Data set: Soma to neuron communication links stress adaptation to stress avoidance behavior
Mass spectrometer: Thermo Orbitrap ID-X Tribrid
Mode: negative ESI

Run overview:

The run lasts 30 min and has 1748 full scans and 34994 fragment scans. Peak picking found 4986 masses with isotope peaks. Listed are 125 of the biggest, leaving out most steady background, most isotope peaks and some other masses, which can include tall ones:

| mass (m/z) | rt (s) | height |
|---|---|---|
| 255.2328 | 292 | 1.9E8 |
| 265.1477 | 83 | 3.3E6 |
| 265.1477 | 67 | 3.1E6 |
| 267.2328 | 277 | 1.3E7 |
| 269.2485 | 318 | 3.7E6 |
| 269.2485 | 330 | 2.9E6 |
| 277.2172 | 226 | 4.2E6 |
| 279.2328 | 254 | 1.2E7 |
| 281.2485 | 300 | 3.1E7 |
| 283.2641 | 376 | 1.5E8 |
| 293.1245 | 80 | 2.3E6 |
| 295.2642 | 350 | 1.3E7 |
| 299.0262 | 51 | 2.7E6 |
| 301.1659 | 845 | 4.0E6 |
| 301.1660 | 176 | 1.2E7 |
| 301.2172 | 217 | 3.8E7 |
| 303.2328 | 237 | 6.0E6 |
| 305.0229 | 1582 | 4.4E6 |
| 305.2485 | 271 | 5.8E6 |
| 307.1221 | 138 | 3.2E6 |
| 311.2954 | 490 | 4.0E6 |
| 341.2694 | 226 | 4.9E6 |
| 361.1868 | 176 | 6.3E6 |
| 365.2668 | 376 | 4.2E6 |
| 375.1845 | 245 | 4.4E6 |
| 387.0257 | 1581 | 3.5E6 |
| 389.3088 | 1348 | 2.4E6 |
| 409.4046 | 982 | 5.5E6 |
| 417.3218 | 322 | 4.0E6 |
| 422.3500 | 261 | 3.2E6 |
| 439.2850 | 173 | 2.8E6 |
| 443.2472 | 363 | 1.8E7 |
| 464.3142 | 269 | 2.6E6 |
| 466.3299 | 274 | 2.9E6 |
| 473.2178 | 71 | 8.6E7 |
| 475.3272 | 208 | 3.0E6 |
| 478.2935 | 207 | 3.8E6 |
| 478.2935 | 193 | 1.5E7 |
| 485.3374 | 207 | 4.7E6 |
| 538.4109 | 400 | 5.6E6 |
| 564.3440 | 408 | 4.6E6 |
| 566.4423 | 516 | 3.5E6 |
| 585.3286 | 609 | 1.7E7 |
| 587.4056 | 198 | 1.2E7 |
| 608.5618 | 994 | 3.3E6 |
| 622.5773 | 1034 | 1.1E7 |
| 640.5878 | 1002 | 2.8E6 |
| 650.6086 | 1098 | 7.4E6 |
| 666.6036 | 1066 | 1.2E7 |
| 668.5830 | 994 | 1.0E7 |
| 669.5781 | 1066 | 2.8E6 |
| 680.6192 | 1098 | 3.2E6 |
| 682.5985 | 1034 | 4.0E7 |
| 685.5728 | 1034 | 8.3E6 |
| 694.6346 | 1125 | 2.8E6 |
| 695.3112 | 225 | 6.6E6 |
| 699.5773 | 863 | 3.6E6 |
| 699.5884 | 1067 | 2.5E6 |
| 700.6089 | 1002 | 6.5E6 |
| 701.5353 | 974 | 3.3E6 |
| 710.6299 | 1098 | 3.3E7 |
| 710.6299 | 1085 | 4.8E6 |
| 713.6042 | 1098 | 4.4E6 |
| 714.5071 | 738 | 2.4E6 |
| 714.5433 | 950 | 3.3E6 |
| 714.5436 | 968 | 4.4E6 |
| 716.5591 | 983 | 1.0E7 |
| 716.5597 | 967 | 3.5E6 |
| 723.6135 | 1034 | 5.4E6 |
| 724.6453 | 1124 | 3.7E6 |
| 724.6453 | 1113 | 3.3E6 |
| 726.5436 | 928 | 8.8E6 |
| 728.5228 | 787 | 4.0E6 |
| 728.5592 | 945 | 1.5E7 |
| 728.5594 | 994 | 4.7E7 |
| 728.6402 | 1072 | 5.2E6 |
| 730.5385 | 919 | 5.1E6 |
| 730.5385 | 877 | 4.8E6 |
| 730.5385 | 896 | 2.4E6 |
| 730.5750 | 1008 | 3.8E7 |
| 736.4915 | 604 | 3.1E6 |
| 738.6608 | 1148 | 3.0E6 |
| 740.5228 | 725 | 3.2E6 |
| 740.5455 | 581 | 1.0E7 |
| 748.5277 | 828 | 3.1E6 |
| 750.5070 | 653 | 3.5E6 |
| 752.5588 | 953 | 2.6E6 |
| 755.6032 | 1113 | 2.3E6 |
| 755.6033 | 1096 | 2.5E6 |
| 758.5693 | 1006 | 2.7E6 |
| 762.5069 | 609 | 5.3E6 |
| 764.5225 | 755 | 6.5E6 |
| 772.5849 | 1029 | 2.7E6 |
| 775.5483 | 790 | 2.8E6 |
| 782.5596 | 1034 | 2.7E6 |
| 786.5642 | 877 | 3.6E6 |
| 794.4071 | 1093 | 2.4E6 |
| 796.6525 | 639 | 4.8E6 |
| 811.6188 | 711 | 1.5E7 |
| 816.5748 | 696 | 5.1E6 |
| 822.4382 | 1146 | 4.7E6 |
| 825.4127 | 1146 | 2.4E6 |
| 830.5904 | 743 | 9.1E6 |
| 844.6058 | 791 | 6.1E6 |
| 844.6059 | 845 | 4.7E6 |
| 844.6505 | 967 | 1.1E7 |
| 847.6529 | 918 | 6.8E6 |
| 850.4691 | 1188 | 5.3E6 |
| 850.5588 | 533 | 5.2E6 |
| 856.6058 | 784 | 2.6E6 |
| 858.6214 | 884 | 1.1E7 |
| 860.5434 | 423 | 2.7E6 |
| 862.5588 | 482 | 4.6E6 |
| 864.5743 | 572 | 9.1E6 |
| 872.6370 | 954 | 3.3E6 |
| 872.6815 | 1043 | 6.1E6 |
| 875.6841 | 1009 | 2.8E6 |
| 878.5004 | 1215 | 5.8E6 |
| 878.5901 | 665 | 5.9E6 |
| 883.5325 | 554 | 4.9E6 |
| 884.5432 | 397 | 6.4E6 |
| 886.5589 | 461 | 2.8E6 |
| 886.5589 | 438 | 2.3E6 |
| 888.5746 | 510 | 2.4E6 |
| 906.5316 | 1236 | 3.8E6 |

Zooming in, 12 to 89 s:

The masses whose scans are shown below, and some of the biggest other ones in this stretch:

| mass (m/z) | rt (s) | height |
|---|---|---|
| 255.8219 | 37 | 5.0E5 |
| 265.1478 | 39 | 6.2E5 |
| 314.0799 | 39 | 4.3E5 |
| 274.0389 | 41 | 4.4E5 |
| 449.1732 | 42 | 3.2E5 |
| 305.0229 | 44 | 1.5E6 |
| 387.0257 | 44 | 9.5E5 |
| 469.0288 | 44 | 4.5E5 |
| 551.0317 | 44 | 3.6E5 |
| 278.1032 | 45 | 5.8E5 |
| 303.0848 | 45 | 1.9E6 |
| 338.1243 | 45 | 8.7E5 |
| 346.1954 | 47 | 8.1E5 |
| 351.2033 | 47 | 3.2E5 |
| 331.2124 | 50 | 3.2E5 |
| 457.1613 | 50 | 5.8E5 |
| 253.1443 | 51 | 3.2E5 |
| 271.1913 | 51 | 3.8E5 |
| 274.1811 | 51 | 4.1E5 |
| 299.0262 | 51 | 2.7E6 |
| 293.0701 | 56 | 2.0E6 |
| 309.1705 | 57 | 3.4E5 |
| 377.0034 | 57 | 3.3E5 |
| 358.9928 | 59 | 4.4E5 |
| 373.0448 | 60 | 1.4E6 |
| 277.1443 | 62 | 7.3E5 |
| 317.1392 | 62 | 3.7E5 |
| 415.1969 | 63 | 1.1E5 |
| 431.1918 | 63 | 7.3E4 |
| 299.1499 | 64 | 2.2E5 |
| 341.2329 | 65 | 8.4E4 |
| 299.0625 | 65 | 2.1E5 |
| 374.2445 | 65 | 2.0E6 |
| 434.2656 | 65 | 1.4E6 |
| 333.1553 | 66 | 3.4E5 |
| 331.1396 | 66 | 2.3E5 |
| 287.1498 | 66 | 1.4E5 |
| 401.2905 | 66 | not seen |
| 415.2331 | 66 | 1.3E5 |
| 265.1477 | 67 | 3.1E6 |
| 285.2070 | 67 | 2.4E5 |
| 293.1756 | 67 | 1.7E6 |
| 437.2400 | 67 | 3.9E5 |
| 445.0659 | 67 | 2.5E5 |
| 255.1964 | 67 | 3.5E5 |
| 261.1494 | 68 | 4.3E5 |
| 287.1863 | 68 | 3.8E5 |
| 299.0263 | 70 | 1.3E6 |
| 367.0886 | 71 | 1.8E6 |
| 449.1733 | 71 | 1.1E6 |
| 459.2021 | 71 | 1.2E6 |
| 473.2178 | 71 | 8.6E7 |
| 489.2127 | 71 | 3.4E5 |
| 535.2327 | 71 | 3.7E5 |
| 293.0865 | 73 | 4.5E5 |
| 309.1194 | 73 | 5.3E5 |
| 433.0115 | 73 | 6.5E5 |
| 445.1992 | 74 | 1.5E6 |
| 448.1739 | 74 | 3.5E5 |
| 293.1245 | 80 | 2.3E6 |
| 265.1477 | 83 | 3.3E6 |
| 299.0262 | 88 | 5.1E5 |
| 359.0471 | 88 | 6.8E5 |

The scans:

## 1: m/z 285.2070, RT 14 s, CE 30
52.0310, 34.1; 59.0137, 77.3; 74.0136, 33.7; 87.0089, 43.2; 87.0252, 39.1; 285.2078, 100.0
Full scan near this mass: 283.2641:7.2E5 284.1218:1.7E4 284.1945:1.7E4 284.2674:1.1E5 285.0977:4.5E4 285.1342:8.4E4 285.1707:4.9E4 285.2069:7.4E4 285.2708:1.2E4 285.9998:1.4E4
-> Ion formula probably C16H29O4-. Confidence 0.86. The spectrum may be mixed.
Peaks: 59.0137 = C2H3O2- | 87.0089 = C3H3O3- | 285.2078 = C16H29O4- precursor

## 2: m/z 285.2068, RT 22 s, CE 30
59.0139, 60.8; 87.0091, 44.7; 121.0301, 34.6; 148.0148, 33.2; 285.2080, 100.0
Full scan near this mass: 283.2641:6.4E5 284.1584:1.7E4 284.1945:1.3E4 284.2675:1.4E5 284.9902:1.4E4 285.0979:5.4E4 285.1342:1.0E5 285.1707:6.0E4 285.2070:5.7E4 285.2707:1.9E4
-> The ion is C16H29O4-. Confidence 0.99.
Peaks: 59.0139 = C2H3O2- | 87.0091 = C3H3O3- | 121.0301 = C7H5O2- | 285.2080 = C16H29O4- precursor

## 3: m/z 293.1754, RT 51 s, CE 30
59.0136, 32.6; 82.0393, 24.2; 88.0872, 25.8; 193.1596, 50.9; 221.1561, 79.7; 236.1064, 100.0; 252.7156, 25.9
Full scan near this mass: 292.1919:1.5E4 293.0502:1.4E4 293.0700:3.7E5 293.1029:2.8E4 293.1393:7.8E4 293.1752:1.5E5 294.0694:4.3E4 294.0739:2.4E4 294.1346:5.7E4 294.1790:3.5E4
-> The ion is C17H25O4-. This scan alone may not settle the call. The spectrum may be mixed.

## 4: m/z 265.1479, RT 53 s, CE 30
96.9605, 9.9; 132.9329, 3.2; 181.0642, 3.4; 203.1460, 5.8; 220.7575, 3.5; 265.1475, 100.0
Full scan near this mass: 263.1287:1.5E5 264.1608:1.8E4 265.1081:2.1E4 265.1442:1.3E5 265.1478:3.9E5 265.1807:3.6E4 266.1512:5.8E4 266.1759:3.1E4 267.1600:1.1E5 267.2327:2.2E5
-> The ion is C12H25O4S-. This scan alone may not settle the call.

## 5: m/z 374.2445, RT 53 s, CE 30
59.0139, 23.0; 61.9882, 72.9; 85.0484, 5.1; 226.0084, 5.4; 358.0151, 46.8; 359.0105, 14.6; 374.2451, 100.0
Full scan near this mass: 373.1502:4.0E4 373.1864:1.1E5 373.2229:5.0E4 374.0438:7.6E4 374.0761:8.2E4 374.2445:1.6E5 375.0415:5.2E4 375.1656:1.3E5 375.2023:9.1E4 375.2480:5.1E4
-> Probably not a sample metabolite as such: magnesium adduct ion, MgC17H38N2O3S-. Confidence 0.55. The spectrum may be mixed.

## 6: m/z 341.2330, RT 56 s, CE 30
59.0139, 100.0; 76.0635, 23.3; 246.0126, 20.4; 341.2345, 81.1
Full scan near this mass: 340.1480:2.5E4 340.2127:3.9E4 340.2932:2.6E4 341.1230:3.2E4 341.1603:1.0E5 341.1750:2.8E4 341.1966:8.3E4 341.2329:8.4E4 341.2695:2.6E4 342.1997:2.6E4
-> The ion is C19H33O5-. Confidence 0.90.
Peaks: 59.0139 = C2H3O2- | 341.2345 = C19H33O5- precursor

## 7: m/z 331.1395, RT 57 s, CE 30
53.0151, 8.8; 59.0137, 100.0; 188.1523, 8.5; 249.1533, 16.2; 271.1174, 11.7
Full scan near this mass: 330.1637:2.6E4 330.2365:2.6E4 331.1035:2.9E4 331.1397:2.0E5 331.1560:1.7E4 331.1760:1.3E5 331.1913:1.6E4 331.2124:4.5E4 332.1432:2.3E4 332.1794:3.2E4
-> The ion is C15H23O8-. Confidence 0.93.
Peaks: 59.0137 = C2H3O2-

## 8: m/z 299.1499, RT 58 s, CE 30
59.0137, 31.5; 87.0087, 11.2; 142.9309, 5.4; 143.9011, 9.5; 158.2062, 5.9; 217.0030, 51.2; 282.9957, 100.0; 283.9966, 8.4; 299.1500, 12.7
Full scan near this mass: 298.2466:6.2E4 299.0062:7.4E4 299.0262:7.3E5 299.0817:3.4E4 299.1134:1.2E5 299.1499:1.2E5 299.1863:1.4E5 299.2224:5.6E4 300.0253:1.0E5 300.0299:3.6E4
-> Ion formula probably C15H23O6-. Another ion of the same compound would help confirm this. The spectrum may be mixed.

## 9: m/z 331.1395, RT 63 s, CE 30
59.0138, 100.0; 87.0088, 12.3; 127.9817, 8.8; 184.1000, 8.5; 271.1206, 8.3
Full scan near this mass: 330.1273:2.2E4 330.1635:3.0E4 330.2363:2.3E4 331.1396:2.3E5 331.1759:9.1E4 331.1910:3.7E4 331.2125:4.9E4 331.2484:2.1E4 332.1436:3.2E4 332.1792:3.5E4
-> The ion is C15H23O8-. Confidence 0.99.
Peaks: 59.0138 = C2H3O2- | 87.0088 = C3H3O3-

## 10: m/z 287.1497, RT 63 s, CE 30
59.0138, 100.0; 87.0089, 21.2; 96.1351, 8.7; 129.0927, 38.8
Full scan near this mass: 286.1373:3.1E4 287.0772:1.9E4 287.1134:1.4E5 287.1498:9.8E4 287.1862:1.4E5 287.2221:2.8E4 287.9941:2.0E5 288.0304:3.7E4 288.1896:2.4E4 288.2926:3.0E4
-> The ion is C14H23O6-. Confidence 0.98.
Peaks: 59.0138 = C2H3O2- | 87.0089 = C3H3O3- | 129.0927 = C7H13O2-

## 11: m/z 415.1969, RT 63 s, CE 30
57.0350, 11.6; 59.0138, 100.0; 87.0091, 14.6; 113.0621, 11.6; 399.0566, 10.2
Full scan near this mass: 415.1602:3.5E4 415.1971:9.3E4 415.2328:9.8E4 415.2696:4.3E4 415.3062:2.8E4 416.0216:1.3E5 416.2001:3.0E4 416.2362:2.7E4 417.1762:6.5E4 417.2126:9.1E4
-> The ion is C20H31O9-. Confidence 0.98.
Peaks: 57.0350 = C3H5O- | 59.0138 = C2H3O2- | 87.0091 = C3H3O3-

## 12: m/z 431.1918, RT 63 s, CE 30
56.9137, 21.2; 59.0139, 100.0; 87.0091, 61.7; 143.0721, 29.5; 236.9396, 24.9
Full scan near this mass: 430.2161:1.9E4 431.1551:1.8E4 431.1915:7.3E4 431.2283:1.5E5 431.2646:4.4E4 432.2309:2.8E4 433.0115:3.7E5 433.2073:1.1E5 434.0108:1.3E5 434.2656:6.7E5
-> The ion is C20H31O10-. Confidence 0.92.
Peaks: 59.0139 = C2H3O2- | 87.0091 = C3H3O3- | 143.0721 = C7H11O3-

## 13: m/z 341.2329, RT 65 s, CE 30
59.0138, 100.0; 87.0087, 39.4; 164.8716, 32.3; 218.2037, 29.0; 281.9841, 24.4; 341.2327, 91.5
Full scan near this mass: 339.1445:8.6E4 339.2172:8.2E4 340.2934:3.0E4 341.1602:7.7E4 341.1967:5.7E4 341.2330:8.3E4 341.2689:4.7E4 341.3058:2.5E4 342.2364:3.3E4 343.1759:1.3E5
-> The ion is C19H33O5-. Confidence 0.91.
Peaks: 59.0138 = C2H3O2- | 87.0087 = C3H3O3- | 218.2037 = C16H26-• | 341.2327 = C19H33O5- precursor

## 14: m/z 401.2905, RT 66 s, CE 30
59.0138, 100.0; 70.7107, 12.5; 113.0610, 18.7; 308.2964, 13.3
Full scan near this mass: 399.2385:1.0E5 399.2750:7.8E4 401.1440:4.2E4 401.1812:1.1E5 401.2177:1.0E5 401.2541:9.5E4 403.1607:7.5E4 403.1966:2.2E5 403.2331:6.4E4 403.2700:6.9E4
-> C22H41O6-; most likely C22H42O6 as [M-H]-. No structure assigned. Confidence 0.90.
Peaks: 59.0138 = C2H3O2- | 113.0610 = C6H9O2-

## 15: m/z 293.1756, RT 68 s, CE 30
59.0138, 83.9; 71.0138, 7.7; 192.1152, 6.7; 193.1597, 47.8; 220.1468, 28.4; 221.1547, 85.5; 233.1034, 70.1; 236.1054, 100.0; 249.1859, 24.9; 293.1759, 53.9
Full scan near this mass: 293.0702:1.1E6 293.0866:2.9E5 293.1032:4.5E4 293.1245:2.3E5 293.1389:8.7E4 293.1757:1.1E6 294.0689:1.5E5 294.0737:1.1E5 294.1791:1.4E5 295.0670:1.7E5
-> C17H25O4-; most likely C17H26O4 as [M-H]-. No structure assigned. Confidence 0.98.
Chance of each structure for C17H26O4 [M-H]-: 0.24 CC(C)(C)C1=CC(O)(CCC(=O)O)C=C(C(C)(C)C)C1=O | 0.04 (3,5-ditert-butyl-4-hydroxyphenyl) 3-hydroxypropanoate, CC(C)(C)c1cc(OC(=O)CCO)cc(C(C)(C)C)c1O | 0.03 CCOC(=O)C1=CC(O)(C(C)(C)C)C(=O)C(C(C)(C)C)=C1 | 0.69 not listed
Peaks: 59.0138 = C2H3O2- | 71.0138 = C3H3O2- | 193.1597 = C13H21O- | 220.1468 = C14H20O2-• | 221.1547 = C14H21O2- loss of C3H4O2 | 236.1054 = C13H16O4-• | 249.1859 = C16H25O2- loss of CO2 | 293.1759 = C17H25O4- precursor

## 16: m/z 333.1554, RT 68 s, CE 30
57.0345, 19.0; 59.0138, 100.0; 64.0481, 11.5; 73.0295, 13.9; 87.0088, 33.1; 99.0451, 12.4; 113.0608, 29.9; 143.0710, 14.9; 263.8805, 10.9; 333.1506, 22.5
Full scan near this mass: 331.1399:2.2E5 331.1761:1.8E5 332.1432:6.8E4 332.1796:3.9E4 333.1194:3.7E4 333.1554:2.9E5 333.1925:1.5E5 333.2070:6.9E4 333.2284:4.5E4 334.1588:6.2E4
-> The ion is C15H25O8-. Confidence 0.98.
Peaks: 57.0345 = C3H5O- | 59.0138 = C2H3O2- | 73.0295 = C3H5O2- | 87.0088 = C3H3O3- | 99.0451 = C5H7O2- | 113.0608 = C6H9O2- | 143.0710 = C7H11O3-

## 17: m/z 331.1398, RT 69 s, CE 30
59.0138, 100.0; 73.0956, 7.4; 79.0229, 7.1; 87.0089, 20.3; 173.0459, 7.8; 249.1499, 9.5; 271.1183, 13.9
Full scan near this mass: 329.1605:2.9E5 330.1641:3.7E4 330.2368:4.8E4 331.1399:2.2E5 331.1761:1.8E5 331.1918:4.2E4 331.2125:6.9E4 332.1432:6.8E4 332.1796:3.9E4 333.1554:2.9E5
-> The ion is C15H23O8-. Confidence 0.99.
Peaks: 59.0138 = C2H3O2- | 87.0089 = C3H3O3- | 173.0459 = C7H9O5- | 271.1183 = C13H19O6- loss of C2H4O2

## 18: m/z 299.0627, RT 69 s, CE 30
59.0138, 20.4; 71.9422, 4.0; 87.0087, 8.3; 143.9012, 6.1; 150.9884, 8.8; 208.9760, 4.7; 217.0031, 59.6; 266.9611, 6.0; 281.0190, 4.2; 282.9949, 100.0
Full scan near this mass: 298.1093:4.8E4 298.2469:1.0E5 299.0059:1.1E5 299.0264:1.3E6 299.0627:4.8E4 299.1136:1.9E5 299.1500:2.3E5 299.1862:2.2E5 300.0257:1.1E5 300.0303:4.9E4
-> No confident formula. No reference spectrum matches. The spectrum may be mixed.

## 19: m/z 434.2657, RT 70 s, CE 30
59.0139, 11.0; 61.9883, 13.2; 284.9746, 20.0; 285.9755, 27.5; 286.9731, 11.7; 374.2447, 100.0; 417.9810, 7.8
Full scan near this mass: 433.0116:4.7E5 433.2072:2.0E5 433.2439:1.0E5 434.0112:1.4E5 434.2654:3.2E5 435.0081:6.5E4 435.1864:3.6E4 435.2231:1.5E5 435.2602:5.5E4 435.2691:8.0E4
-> Precursor loses C2H4O2 to 374.2447. Ranked ion formulas (unconfirmed): C23H36N3O5- 0.52. Assuming C23H36N3O5-: assigned ions: 374.2447 C21H32N3O3-, 59.0139 C2H3O2-. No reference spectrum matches.

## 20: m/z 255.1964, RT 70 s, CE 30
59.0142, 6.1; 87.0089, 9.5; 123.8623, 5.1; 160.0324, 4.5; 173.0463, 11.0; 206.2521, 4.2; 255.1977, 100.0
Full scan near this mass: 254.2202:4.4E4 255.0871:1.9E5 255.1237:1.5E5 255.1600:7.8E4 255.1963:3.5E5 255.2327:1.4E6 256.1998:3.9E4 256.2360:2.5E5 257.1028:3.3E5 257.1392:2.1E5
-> The ion is C15H27O3-. This scan alone may not settle the call. The spectrum may be mixed.

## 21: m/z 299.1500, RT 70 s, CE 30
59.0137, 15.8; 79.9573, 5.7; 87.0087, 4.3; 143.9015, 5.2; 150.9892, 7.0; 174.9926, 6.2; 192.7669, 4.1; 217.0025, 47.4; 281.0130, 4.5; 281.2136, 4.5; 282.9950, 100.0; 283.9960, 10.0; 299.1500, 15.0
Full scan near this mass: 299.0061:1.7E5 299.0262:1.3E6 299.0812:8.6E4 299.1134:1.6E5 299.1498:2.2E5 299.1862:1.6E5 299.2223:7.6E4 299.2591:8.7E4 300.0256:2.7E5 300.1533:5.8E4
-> Ion formula probably C15H23O6-. Another ion of the same compound would help confirm this. The spectrum may be mixed.

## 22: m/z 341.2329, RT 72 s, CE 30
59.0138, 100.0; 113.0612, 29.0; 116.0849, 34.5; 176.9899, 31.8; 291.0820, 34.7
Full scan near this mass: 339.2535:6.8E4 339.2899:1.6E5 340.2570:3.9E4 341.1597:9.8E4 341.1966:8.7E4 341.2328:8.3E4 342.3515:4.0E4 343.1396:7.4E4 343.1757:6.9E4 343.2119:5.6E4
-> The ion is C19H33O5-. Confidence 0.97.
Peaks: 59.0138 = C2H3O2- | 113.0612 = C6H9O2-

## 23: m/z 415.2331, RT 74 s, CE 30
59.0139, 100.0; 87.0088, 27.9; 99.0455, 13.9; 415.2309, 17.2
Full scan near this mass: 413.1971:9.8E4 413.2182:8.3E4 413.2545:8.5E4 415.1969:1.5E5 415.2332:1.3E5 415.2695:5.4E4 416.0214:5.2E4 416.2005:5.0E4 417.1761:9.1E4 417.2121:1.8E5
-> The ion is C21H35O8-. Confidence 0.98.
Peaks: 59.0139 = C2H3O2- | 87.0088 = C3H3O3- | 99.0455 = C5H7O2- | 415.2309 = C21H35O8- precursor

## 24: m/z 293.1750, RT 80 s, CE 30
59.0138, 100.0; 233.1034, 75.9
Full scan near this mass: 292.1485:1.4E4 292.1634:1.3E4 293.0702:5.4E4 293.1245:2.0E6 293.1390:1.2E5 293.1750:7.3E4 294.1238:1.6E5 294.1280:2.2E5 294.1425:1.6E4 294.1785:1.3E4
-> Ion formula probably C17H25O4-. Another ion of the same compound would help confirm this. Confidence 0.57. The spectrum may be mixed.
Peaks: 59.0138 = C2H3O2-

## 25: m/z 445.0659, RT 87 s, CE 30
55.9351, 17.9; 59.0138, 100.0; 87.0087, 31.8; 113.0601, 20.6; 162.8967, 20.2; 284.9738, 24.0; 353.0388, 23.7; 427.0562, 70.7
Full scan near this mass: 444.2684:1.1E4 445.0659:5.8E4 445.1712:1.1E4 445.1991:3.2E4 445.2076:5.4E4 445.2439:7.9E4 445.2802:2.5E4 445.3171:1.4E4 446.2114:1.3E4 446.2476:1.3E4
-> Precursor loses H2O to 427.0562. Ranked ion formulas (unconfirmed): C18H22ClN2O5S2- 0.60. The first would be C18H23ClN2O5S2 as [M-H]-. Assuming C18H22ClN2O5S2-: assigned ions: 427.0562 C18H20ClN2O4S2-, 284.9738 C10H6ClN2O4S-, 113.0601 C6H9O2-, 87.0087 C3H3O3-, 59.0138 C2H3O2-. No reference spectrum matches. The spectrum may be mixed.

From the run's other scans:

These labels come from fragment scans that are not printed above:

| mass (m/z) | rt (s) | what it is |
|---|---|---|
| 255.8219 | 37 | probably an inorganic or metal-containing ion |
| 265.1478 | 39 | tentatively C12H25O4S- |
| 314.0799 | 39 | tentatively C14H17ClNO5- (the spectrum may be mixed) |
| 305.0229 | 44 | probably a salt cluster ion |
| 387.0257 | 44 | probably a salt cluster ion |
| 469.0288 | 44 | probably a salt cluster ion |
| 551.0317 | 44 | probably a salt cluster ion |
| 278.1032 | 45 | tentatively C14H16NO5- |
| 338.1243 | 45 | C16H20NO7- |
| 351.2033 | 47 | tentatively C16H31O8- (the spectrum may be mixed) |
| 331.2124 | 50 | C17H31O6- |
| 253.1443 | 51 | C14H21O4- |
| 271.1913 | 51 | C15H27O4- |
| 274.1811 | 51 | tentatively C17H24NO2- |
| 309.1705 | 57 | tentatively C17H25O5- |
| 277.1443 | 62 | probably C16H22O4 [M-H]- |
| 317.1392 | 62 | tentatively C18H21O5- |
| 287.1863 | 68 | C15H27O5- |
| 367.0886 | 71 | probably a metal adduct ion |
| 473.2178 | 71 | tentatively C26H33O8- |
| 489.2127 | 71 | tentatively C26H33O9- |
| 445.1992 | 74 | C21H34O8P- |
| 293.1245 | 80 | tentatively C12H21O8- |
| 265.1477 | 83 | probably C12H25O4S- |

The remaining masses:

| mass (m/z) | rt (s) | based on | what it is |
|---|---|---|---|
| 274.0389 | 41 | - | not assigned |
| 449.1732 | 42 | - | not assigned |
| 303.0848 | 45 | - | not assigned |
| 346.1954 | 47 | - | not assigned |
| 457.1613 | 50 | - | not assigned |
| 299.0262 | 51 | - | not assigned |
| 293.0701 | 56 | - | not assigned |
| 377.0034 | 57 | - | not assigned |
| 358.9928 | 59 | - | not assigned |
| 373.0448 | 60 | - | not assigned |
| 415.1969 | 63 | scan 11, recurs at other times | C20H31O9- (perhaps background, or a peak's tail) |
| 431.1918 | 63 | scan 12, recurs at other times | C20H31O10- (perhaps background, or a peak's tail) |
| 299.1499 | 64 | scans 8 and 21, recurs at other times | tentatively C15H23O6- (the spectrum may be mixed) (perhaps background, or a peak's tail) |
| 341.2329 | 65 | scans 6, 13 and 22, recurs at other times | C19H33O5- (perhaps background, or a peak's tail) |
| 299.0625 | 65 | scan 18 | not assigned |
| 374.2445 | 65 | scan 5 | probably a magnesium adduct ion |
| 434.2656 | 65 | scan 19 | not assigned |
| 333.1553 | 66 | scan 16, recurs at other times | C15H25O8- (perhaps background, or a peak's tail) |
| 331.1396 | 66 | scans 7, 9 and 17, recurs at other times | C15H23O8- (perhaps background, or a peak's tail) |
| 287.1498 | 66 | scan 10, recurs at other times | C14H23O6- (perhaps background, or a peak's tail) |
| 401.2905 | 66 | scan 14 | probably C22H42O6 [M-H]- (not in the survey scan, so doubtful) |
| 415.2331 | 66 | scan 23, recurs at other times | C21H35O8- (perhaps background, or a peak's tail) |
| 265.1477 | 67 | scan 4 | probably C12H25O4S- |
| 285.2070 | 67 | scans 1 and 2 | tentatively C16H29O4- (the spectrum may be mixed) |
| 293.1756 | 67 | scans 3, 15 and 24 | probably C17H26O4 [M-H]- |
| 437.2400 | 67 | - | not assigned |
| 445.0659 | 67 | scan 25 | not assigned |
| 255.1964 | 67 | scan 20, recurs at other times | probably C15H27O3- (the spectrum may be mixed) (perhaps background, or a peak's tail) |
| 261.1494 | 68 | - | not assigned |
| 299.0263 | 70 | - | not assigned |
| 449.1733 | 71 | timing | probably [M+Cl]- of the molecule that gives 473.2178 (tentatively C24H30O6) |
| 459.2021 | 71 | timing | probably [M+HCOO]- of the molecule that gives 473.2178 (tentatively C24H30O6) |
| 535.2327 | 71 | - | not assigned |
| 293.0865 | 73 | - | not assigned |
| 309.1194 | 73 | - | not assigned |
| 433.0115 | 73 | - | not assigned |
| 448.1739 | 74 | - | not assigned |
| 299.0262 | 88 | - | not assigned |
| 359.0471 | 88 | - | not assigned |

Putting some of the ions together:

- At 71 s, 3 masses probably come from one molecule, C24H30O6: 473.2178 [M+CH3COO]-, 459.2021 [M+HCOO]- and 449.1733 [M+Cl]-.